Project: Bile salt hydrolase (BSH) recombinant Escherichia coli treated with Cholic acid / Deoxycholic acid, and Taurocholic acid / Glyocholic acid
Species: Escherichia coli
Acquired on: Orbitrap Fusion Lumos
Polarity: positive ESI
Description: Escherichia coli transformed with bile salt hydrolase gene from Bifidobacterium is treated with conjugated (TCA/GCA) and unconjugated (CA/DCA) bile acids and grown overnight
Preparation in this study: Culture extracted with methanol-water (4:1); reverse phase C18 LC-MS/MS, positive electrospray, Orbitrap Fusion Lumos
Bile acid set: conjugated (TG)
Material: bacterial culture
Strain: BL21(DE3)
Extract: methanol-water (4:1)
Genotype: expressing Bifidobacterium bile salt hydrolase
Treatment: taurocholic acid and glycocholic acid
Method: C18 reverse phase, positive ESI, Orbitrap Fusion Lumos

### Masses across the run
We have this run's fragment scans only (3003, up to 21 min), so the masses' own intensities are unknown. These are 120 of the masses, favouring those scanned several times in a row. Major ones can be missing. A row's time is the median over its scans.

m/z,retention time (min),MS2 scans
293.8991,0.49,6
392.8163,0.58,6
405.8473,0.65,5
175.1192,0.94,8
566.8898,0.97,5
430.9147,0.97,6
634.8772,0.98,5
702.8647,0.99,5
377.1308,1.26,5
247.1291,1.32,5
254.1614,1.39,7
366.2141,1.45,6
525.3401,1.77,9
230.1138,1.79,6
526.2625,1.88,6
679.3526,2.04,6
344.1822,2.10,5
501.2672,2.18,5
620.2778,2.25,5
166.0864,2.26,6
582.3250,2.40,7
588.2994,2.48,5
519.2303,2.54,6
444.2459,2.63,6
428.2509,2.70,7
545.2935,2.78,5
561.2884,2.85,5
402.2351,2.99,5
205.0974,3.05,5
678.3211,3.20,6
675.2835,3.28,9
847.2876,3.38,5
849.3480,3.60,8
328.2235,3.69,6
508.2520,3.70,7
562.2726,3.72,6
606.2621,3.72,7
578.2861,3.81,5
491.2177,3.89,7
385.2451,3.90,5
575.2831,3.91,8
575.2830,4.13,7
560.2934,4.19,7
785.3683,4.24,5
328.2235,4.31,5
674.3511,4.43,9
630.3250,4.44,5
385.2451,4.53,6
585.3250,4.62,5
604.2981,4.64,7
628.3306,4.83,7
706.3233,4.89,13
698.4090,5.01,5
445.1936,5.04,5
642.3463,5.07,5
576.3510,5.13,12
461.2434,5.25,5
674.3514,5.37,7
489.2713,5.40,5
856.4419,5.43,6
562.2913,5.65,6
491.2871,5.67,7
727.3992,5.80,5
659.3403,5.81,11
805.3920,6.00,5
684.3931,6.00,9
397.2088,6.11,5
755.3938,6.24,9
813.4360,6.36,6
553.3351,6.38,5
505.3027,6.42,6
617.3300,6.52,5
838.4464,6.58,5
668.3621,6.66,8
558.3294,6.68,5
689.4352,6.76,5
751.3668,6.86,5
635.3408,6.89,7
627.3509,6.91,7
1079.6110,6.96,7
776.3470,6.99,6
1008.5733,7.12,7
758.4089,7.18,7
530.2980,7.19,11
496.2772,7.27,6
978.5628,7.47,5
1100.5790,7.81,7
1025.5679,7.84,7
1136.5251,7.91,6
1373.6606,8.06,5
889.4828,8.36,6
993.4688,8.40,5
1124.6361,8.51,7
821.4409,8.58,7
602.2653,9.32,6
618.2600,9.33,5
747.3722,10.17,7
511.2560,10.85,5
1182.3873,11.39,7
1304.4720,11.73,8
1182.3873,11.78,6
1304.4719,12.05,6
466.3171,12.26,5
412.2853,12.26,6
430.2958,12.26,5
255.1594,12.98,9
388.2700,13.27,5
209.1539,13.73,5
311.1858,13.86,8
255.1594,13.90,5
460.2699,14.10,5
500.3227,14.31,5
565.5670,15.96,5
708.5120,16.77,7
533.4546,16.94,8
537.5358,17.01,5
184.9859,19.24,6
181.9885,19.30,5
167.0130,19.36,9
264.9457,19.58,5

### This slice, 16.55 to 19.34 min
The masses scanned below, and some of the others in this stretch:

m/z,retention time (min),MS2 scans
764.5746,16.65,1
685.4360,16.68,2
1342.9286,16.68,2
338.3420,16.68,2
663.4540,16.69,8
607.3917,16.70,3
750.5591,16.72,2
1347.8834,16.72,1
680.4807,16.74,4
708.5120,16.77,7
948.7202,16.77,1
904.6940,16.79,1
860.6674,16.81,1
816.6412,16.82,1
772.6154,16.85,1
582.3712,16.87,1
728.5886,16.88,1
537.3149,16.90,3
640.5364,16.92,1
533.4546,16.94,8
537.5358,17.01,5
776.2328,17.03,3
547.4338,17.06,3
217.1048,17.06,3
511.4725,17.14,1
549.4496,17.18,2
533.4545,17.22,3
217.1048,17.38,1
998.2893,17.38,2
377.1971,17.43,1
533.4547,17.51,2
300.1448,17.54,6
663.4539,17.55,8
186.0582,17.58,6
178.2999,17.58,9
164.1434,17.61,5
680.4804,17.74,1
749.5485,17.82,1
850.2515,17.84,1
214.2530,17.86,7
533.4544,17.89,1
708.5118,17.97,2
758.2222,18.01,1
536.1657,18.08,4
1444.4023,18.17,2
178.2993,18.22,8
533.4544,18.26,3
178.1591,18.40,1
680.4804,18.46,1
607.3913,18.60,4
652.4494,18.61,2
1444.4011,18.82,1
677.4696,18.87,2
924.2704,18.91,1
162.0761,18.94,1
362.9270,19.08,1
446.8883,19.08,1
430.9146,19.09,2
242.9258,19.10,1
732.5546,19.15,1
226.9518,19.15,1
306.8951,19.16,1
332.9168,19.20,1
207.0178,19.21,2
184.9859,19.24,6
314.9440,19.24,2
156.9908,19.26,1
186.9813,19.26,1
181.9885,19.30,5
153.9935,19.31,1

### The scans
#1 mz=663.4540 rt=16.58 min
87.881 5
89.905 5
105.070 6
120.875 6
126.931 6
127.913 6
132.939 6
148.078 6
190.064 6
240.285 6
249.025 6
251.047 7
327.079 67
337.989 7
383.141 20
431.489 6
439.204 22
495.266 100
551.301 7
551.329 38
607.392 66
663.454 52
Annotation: Candidate ion formulas, none certain: C42H64O4P+, score 0.51. If right, neutral C42H63O4P, [M+H]+. If C42H64O4P+: assigned product ions: 607.392 C38H56O4P+, 551.329 C34H48O4P+, 495.266 C30H40O4P+, 439.204 C26H32O4P+, 383.141 C22H24O4P+, 327.079 C18H16O4P+, 251.047 C12H12O4P+, 105.070 C8H9+.

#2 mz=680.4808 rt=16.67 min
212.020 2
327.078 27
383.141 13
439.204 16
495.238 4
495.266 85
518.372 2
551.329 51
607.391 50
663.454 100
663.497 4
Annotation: Likely Tris(2,4-di-tert-butylphenyl)phosphate, CC(C)(C)c1ccc(OP(=O)(Oc2ccc(C(C)(C)C)cc2C(C)(C)C)Oc2ccc(C(C)(C)C)cc2C(C)(C)C)c(C(C)(C)C)c1 (C42H63O4P, [M+NH4]+). Likely class: Organic phosphoric acids and derivatives.
Annotated peaks: 327.078 = C18H16O4P+ | 383.141 = C22H24O4P+ | 439.204 = C26H32O4P+ | 495.266 = C30H40O4P+ | 551.329 = C34H48O4P+ | 607.391 = C38H56O4P+ (C4H11N lost) | 663.454 = C42H64O4P+ (NH3 lost)
Possible structures for C42H63O4P [M+NH4]+ (probability): Tris(2,4-di-tert-butylphenyl)phosphate, CC(C)(C)c1ccc(OP(=O)(Oc2ccc(C(C)(C)C)cc2C(C)(C)C)Oc2ccc(C(C)(C)C)cc2C(C)(C)C)c(C(C)(C)C)c1, p=0.71 | tris(3,5-ditert-butylphenyl) phosphate, CC(C)(C)c1cc(OP(=O)(Oc2cc(C(C)(C)C)cc(C(C)(C)C)c2)Oc2cc(C(C)(C)C)cc(C(C)(C)C)c2)cc(C(C)(C)C)c1, p=0.04 | other, p=0.25

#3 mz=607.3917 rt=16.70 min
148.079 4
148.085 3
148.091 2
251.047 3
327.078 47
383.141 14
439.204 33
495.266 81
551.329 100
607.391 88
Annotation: Ion C38H56O4P+, likely [M+H]+ of C38H55O4P; structure open. Likely class: Organic phosphoric acids and derivatives.
Annotated peaks: 327.078 = C18H16O4P+ | 383.141 = C22H24O4P+ | 439.204 = C26H32O4P+ | 495.266 = C30H40O4P+ | 551.329 = C34H48O4P+ (C4H8 lost) | 607.391 = precursor
Possible structures for C38H55O4P [M+H]+ (probability): CC(C)(C)c1ccc(OP(=O)(Oc2ccc(C(C)(C)C)cc2C(C)(C)C)Oc2ccc(C(C)(C)C)cc2C(C)(C)C)cc1 (in silico), p=0.15 | (2-tert-butylphenyl) bis(2,4-ditert-butylphenyl) phosphate, CC(C)(C)c1ccc(OP(=O)(Oc2ccccc2C(C)(C)C)Oc2ccc(C(C)(C)C)cc2C(C)(C)C)c(C(C)(C)C)c1, p=0.14 | other, p=0.71

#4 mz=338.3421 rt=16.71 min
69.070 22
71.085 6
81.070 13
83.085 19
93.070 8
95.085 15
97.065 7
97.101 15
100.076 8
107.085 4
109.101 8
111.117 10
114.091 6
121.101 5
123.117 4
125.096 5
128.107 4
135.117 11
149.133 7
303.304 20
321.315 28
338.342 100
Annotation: Level 3: C22H43NO | [M+H]+ | FA 22:1 amide or isomer. Belongs to fatty acid amide.
Annotated peaks: 69.070 = C5H9+ | 71.085 = C5H11+ | 81.070 = C6H9+ | 83.085 = C6H11+ | 93.070 = C7H9+ | 95.085 = C7H11+ | 97.065 = C6H9O+ | 97.101 = C7H13+ | 100.076 = C5H10NO+ | 107.085 = C8H11+ | 109.101 = C8H13+ | 111.117 = C8H15+ | 114.091 = C6H12NO+ | 121.101 = C9H13+ | 123.117 = C9H15+ | 125.096 = C8H13O+ | 128.107 = C7H14NO+ | 135.117 = C10H15+ | 149.133 = C11H17+ | 303.304 = C22H39+ (H2O + NH3 lost) | 321.315 = C22H41O+ (NH3 lost) | 338.342 = precursor

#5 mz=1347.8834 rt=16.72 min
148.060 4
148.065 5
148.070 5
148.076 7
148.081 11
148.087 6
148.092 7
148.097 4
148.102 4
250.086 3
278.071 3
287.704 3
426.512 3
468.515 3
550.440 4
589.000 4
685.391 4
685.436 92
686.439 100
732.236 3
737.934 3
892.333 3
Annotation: Elutes with scan 2, and together they fit one molecule, C42H63O4P, as [M+NH4]+ there and [2M+Na]+ here. The ion is then C84H126NaO8P2+.

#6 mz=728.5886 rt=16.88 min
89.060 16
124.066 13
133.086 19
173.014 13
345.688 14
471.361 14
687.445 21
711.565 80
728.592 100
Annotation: Ion formula probably C38H82NO11+. This scan alone may not settle the call.

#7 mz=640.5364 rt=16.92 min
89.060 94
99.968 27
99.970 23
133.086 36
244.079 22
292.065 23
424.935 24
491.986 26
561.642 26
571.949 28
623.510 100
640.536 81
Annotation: Ion C34H74NO9+, likely [M+NH4]+ of C34H70O9; structure open.
Annotated peaks: 623.510 = C34H71O9+ (NH3 lost) | 640.536 = precursor
Possible structures for C34H70O9 [M+NH4]+ (probability): CCCCCCCCCCCCCCCCCCOCCOCCOCCOCCOCCOCCOCCOCCO, p=0.42 | other, p=0.58

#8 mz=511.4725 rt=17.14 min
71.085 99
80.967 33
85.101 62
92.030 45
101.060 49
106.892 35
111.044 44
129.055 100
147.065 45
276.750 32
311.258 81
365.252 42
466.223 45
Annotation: The ion is C32H63O4+. Likely class: Fatty Acyls.
Annotated peaks: 71.085 = C5H11+ | 85.101 = C6H13+ | 101.060 = C5H9O2+ | 111.044 = C6H7O2+ | 129.055 = C6H9O3+ | 147.065 = C6H11O4+ | 311.258 = C19H35O3+

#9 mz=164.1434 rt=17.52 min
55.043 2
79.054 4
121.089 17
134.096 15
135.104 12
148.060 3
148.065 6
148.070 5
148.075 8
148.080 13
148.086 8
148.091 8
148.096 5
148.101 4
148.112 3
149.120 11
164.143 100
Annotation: The ion is C11H18N+.

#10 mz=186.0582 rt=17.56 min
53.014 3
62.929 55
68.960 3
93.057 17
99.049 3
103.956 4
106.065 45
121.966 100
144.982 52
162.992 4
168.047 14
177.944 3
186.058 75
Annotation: Likely metal adduct ion.

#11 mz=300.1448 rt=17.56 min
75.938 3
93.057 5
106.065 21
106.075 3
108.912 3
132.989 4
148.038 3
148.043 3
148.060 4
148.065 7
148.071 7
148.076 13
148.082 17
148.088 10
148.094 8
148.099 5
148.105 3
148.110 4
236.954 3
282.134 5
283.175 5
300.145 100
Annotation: Precursor loses H2O to 282.134. Fragments with one fitting formula: 106.065 C7H8N+.

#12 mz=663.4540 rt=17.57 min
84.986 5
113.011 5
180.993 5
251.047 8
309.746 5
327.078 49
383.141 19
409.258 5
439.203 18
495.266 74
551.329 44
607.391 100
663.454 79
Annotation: Precursor loses C4H8 to 607.391. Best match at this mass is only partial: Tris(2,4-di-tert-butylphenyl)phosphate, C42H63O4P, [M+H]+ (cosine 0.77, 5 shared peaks).

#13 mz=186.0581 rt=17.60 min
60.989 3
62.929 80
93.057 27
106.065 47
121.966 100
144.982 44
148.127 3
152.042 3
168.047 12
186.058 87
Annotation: Likely metal adduct ion.

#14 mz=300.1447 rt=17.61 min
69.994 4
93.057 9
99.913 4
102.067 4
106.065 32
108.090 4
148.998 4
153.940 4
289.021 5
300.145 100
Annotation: Fragments with one fitting formula: 106.065 C7H8N+. Candidate ion formulas, none certain: C14H22NO6+, score 0.13.

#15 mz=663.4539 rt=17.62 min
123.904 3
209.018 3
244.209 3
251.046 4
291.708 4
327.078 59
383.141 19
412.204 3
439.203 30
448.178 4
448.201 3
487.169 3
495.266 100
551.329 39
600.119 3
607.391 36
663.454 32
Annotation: Precursor loses C4H8 to 607.391. Candidate ion formulas, none certain: C42H64O4P+, score 0.71. If right, neutral C42H63O4P, [M+H]+. If C42H64O4P+: peaks explained: 607.391 C38H56O4P+, 551.329 C34H48O4P+, 495.266 C30H40O4P+, 439.203 C26H32O4P+, 383.141 C22H24O4P+, 327.078 C18H16O4P+.

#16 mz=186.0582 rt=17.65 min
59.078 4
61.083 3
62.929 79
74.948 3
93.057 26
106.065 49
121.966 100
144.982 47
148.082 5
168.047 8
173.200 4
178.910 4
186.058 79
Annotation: Likely metal adduct ion.

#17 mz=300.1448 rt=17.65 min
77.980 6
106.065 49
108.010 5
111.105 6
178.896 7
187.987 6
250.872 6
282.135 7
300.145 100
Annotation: Precursor loses H2O to 282.135. Fragments with one fitting formula: 106.065 C7H8N+. Candidate ion formulas, none certain: C14H22NO6+, score 0.48.

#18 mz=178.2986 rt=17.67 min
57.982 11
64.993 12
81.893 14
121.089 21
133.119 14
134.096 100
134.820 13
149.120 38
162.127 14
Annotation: Not annotated.

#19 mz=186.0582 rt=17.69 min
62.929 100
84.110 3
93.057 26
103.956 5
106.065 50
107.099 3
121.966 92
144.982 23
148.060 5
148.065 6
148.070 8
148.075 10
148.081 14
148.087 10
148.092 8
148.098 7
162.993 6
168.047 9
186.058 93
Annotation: Likely metal adduct ion.

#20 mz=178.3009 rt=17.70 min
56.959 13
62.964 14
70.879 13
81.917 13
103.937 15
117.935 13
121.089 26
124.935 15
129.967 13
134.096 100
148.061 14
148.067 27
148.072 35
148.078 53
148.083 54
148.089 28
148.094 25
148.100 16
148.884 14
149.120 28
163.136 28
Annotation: No confident match or formula.

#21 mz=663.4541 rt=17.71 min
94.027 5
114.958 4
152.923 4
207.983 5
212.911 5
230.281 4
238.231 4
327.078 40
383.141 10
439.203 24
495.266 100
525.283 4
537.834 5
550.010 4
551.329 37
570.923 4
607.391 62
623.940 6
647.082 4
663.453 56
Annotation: Likely Tris(2,4-di-tert-butylphenyl)phosphate, CC(C)(C)c1ccc(OP(=O)(Oc2ccc(C(C)(C)C)cc2C(C)(C)C)Oc2ccc(C(C)(C)C)cc2C(C)(C)C)c(C(C)(C)C)c1 (C42H63O4P, [M+H]+). Likely class: Organic phosphoric acids and derivatives.
Annotated peaks: 327.078 = C18H16O4P+ | 383.141 = C22H24O4P+ | 439.203 = C26H32O4P+ | 495.266 = C30H40O4P+ | 551.329 = C34H48O4P+ | 607.391 = C38H56O4P+ (C4H8 lost) | 663.453 = precursor
Possible structures for C42H63O4P [M+H]+ (probability): Tris(2,4-di-tert-butylphenyl)phosphate, CC(C)(C)c1ccc(OP(=O)(Oc2ccc(C(C)(C)C)cc2C(C)(C)C)Oc2ccc(C(C)(C)C)cc2C(C)(C)C)c(C(C)(C)C)c1, p=0.76 | tris(3,5-ditert-butylphenyl) phosphate, CC(C)(C)c1cc(OP(=O)(Oc2cc(C(C)(C)C)cc(C(C)(C)C)c2)Oc2cc(C(C)(C)C)cc(C(C)(C)C)c2)cc(C(C)(C)C)c1, p=0.04 | other, p=0.20

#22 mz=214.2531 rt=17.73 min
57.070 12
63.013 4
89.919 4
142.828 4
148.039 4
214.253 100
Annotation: The ion is C14H32N+.

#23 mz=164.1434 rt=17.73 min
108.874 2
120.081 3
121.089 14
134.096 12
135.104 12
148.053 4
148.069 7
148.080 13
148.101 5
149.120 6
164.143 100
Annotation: The ion is C11H18N+. This scan alone may not settle the call.

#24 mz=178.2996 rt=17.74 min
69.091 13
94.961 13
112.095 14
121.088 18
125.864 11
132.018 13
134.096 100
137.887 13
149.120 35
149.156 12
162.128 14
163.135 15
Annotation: Unknown.

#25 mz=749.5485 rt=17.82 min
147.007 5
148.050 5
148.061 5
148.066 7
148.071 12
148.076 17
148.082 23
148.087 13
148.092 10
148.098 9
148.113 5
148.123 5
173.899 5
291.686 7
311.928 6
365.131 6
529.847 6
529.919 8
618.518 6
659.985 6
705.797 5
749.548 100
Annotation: No confident match or formula.

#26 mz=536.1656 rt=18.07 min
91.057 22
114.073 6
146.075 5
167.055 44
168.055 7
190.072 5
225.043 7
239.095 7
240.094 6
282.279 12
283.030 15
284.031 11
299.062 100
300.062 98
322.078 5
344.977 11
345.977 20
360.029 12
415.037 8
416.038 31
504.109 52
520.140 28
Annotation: Likely siloxane background ion. This scan alone may not settle the call.

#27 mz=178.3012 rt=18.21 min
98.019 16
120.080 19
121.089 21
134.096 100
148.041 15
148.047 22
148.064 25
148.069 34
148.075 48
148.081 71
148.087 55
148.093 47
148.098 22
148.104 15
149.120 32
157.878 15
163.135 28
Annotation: No confident match or formula.

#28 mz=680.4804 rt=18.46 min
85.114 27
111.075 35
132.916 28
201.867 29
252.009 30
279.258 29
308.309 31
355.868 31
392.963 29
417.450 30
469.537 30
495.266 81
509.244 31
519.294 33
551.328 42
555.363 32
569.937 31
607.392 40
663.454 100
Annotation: [M+NH4]+ of C42H63O4P; best candidate, uncertain: Tris(2,4-di-tert-butylphenyl)phosphate, CC(C)(C)c1ccc(OP(=O)(Oc2ccc(C(C)(C)C)cc2C(C)(C)C)Oc2ccc(C(C)(C)C)cc2C(C)(C)C)c(C(C)(C)C)c1.

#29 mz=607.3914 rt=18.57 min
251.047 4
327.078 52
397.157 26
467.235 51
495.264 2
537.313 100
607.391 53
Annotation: Ion C38H56O4P+, likely [M+H]+ of C38H55O4P; structure open. Likely class: Organic phosphoric acids and derivatives.
Annotated peaks: 327.078 = C18H16O4P+ | 397.157 = C23H26O4P+ | 467.235 = C28H36O4P+ | 537.313 = C33H46O4P+ (C5H10 lost) | 607.391 = precursor
Possible structures for C38H55O4P [M+H]+ (probability): CCC(C)(C)c1ccc(OP(=O)(Oc2ccccc2)Oc2ccc(C(C)(C)CC)cc2C(C)(C)CC)c(C(C)(C)CC)c1 (in silico), p=0.10 | CCC(C)(C)c1ccc(OP(=O)(Oc2ccc(C(C)(C)CC)cc2)Oc2ccc(C(C)(C)CC)cc2C(C)(C)CC)cc1 (in silico), p=0.06 | other, p=0.84

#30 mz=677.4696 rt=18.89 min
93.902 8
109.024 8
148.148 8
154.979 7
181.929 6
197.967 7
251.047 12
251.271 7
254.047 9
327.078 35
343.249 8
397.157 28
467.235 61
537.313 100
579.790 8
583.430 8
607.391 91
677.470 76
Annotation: Ion formula probably C43H66O4P+.
Annotated peaks: 251.047 = C12H12O4P+ | 327.078 = C18H16O4P+ | 397.157 = C23H26O4P+ | 467.235 = C28H36O4P+ | 537.313 = C33H46O4P+ | 607.391 = C38H56O4P+ (C5H10 lost) | 677.470 = precursor
Possible structures for C43H65O4P [M+H]+ (probability): CCC(C)(C)c1ccc(OP(=O)(Oc2ccc(C(C)(C)CC)cc2C(C)(C)CC)Oc2ccc(C(C)(C)CC)cc2C(C)(C)CC)cc1 (in silico), p=0.17 | other, p=0.83

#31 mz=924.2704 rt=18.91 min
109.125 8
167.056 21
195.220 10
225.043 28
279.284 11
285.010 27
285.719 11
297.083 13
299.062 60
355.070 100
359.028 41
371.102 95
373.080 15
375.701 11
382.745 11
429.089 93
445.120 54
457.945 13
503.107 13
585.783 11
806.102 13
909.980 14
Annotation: Likely siloxane background ion.

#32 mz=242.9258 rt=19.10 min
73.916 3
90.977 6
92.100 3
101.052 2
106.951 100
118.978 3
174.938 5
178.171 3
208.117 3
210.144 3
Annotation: Likely inorganic or metal-containing ion.

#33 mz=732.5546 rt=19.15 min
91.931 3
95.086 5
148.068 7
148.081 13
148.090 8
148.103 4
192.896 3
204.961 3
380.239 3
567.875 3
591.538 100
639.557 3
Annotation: [M+H]+ of PE 35:1, C40H78NO8P (rule-based lipid annotation).
Annotated peaks: 95.086 = C7H11+

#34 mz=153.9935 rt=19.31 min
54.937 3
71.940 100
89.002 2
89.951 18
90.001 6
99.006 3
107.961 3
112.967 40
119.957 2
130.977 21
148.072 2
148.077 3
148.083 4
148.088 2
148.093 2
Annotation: Likely inorganic or metal-containing ion.

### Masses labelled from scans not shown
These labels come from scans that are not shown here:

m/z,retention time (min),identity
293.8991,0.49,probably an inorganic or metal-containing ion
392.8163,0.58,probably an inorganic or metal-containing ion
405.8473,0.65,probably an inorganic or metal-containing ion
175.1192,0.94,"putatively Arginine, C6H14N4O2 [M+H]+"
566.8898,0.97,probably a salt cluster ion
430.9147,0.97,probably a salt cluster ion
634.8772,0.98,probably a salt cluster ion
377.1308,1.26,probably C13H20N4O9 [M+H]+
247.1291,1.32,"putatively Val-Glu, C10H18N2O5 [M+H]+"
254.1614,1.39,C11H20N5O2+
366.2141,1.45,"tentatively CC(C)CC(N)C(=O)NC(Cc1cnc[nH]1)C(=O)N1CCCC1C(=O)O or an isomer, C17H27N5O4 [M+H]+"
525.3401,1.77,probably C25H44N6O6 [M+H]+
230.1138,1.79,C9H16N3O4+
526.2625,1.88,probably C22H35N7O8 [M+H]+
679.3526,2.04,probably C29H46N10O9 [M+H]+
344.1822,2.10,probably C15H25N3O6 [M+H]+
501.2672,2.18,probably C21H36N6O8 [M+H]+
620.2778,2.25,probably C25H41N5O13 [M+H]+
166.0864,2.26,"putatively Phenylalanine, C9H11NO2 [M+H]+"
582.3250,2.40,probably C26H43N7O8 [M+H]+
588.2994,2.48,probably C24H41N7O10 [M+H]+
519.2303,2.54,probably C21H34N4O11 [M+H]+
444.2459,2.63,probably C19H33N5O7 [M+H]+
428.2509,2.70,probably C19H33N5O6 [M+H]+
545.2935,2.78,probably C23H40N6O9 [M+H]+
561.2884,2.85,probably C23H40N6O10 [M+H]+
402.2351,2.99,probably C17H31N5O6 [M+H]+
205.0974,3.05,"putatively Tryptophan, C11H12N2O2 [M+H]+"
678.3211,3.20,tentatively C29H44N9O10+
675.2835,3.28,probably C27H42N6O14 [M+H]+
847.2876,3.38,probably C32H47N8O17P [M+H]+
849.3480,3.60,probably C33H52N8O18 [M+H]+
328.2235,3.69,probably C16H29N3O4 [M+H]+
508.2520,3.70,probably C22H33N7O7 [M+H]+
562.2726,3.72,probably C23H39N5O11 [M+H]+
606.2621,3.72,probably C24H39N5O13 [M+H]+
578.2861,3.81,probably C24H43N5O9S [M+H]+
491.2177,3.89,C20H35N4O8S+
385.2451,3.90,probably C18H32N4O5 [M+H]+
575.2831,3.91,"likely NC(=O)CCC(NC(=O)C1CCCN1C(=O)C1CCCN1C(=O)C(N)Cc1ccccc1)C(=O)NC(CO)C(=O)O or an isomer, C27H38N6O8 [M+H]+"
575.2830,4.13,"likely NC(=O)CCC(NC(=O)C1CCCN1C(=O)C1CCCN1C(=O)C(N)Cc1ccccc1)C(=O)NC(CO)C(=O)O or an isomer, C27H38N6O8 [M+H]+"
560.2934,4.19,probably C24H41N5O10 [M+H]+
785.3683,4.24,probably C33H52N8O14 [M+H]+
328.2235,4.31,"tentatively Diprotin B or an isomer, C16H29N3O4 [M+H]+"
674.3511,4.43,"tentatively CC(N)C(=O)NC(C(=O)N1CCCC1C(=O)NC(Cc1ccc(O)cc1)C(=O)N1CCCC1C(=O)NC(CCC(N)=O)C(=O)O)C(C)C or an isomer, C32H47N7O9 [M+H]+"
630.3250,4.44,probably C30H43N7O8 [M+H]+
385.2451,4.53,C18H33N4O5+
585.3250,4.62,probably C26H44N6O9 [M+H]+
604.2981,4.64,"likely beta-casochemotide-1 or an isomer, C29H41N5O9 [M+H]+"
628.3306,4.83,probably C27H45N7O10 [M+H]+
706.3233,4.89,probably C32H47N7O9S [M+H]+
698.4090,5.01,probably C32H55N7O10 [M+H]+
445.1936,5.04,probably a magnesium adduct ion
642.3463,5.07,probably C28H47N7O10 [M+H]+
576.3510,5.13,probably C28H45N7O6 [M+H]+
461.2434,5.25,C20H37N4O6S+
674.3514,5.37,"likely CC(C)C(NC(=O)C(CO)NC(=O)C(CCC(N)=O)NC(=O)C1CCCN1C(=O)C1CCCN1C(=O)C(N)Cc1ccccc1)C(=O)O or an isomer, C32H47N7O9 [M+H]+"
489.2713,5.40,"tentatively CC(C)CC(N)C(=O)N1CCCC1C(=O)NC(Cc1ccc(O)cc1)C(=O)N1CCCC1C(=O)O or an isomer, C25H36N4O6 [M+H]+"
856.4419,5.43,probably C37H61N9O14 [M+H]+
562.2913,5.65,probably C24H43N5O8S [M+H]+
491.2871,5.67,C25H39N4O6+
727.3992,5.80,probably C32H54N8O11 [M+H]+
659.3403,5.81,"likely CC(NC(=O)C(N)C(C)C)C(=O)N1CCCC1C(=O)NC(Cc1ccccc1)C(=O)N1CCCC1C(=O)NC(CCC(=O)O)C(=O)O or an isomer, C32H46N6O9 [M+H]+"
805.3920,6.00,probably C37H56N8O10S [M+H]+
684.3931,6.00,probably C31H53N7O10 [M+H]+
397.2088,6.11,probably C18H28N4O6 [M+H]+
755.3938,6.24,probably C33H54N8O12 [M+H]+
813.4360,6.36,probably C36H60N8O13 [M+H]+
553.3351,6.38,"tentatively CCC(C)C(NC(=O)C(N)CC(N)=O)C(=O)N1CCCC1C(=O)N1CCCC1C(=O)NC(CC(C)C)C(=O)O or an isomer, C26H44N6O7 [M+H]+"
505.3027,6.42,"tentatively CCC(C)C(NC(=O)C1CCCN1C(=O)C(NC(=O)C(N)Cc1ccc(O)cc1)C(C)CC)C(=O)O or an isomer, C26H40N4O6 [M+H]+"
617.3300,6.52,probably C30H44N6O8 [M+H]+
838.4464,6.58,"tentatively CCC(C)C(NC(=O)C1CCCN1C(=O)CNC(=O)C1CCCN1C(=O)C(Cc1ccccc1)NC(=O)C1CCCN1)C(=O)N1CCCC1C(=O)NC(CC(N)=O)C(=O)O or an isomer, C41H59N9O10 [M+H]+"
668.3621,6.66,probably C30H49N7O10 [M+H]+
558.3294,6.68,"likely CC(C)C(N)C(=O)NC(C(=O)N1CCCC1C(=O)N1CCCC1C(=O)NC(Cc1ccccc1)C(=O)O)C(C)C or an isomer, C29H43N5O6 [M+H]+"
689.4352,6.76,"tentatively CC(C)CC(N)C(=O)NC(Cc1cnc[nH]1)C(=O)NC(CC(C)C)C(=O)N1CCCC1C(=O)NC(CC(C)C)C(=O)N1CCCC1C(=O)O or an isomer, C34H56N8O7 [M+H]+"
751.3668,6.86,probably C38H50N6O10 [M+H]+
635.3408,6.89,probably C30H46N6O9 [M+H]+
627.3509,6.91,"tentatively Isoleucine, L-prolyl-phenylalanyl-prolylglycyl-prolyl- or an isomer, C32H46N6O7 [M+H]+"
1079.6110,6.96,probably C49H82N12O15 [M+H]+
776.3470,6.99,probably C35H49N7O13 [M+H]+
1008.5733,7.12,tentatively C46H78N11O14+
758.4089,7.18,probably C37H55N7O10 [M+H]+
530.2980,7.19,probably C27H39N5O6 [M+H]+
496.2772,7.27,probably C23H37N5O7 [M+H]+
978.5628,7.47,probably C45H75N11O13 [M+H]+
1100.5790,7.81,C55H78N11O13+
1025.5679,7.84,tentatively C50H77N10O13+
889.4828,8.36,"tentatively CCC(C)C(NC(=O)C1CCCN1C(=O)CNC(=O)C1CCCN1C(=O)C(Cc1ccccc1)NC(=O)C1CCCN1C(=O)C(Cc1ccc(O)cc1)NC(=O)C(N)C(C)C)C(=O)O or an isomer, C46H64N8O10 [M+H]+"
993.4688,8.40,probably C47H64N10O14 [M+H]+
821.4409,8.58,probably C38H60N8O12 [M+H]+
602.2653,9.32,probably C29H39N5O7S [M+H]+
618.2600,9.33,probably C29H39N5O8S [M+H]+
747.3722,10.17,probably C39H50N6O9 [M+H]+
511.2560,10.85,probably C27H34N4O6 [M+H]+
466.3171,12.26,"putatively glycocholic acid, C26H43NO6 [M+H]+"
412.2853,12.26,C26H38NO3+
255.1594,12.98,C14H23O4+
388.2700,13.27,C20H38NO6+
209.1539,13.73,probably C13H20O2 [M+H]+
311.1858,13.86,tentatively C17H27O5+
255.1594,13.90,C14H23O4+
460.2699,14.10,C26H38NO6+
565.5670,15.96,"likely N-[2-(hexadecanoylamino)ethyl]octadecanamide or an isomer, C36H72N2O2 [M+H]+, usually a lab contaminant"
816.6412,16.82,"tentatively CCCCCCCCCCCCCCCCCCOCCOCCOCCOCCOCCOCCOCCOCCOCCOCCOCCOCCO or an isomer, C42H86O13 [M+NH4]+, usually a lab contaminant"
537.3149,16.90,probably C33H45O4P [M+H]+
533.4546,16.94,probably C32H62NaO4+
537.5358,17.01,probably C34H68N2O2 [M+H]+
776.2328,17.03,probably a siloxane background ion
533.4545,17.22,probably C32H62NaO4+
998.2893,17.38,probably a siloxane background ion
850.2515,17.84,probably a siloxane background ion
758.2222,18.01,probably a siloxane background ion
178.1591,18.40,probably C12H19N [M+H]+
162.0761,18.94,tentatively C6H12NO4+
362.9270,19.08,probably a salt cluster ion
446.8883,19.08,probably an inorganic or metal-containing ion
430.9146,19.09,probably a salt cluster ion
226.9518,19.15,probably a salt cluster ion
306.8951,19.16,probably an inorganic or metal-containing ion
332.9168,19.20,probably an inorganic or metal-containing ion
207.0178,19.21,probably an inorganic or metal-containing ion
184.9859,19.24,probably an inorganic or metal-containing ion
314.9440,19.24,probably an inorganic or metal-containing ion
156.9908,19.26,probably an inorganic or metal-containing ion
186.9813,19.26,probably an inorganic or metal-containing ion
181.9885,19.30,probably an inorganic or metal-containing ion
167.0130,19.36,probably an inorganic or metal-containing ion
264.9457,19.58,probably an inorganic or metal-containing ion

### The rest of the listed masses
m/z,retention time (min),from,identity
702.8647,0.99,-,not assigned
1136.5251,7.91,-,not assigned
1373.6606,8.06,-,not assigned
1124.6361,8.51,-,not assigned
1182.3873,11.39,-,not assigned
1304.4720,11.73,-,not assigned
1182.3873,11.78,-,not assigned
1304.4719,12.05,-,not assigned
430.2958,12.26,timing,probably [M+H-2H2O]+ of the molecule that gives 466.3171 (putatively glycocholic acid)
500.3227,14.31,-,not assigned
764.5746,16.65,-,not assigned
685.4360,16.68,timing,"probably [M+Na]+ of the molecule that gives 680.4807 (likely Tris(2,4-di-tert-butylphenyl)phosphate), usually a lab contaminant"
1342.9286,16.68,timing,"probably [2M+NH4]+ of the molecule that gives 680.4807 (likely Tris(2,4-di-tert-butylphenyl)phosphate), usually a lab contaminant"
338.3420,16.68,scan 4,"tentatively FA 22:1 amide or an isomer, C22H43NO [M+H]+, usually a lab contaminant"
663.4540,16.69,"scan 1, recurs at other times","not assigned (perhaps background, or a peak's tail)"
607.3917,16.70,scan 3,probably C38H55O4P [M+H]+
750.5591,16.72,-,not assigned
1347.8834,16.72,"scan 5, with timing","probably [2M+Na]+ of the molecule that gives 680.4807 (likely Tris(2,4-di-tert-butylphenyl)phosphate), usually a lab contaminant"
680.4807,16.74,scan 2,"likely Tris(2,4-di-tert-butylphenyl)phosphate, C42H63O4P [M+NH4]+, usually a lab contaminant"
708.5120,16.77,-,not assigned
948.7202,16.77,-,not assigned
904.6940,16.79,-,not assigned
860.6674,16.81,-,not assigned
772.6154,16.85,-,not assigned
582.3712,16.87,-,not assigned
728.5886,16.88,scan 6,tentatively C38H82NO11+
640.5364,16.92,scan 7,probably C34H70O9 [M+NH4]+
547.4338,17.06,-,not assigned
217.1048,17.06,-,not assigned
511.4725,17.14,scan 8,C32H63O4+
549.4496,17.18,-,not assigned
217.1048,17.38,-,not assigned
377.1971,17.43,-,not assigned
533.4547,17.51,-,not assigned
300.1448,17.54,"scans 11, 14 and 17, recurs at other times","not assigned (perhaps background, or a peak's tail)"
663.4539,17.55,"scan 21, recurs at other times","likely Tris(2,4-di-tert-butylphenyl)phosphate, C42H63O4P [M+H]+, usually a lab contaminant (perhaps background, or a peak's tail)"
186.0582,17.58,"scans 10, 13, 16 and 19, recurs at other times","probably a metal adduct ion (perhaps background, or a peak's tail)"
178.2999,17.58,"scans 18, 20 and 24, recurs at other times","not assigned (perhaps background, or a peak's tail)"
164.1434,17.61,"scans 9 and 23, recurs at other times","probably C11H18N+ (perhaps background, or a peak's tail)"
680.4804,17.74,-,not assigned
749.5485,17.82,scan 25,not assigned
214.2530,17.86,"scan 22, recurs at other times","probably C14H32N+ (perhaps background, or a peak's tail)"
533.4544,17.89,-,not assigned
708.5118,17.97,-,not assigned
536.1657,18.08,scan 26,probably a siloxane background ion
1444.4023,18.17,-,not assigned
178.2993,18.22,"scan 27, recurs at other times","not assigned (perhaps background, or a peak's tail)"
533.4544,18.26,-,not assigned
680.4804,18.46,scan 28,"tentatively Tris(2,4-di-tert-butylphenyl)phosphate, C42H63O4P [M+NH4]+, usually a lab contaminant"
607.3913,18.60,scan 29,probably C38H55O4P [M+H]+
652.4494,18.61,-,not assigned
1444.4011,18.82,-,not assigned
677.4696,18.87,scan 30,tentatively C43H66O4P+
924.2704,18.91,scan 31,probably a siloxane background ion
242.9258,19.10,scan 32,probably an inorganic or metal-containing ion
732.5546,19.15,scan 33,"PE 35:1, C40H78NO8P [M+H]+"
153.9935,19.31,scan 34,probably an inorganic or metal-containing ion

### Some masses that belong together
- At 12.26 min, 2 masses probably come from one molecule, putatively glycocholic acid (C26H43NO6): 466.3171 [M+H]+ and 430.2958 [M+H-2H2O]+.
- At 16.74 min, 4 masses probably come from one molecule, likely Tris(2,4-di-tert-butylphenyl)phosphate (C42H63O4P), usually a lab contaminant: 680.4807 [M+NH4]+, 685.4360 [M+Na]+, 1347.8834 [2M+Na]+ and 1342.9286 [2M+NH4]+.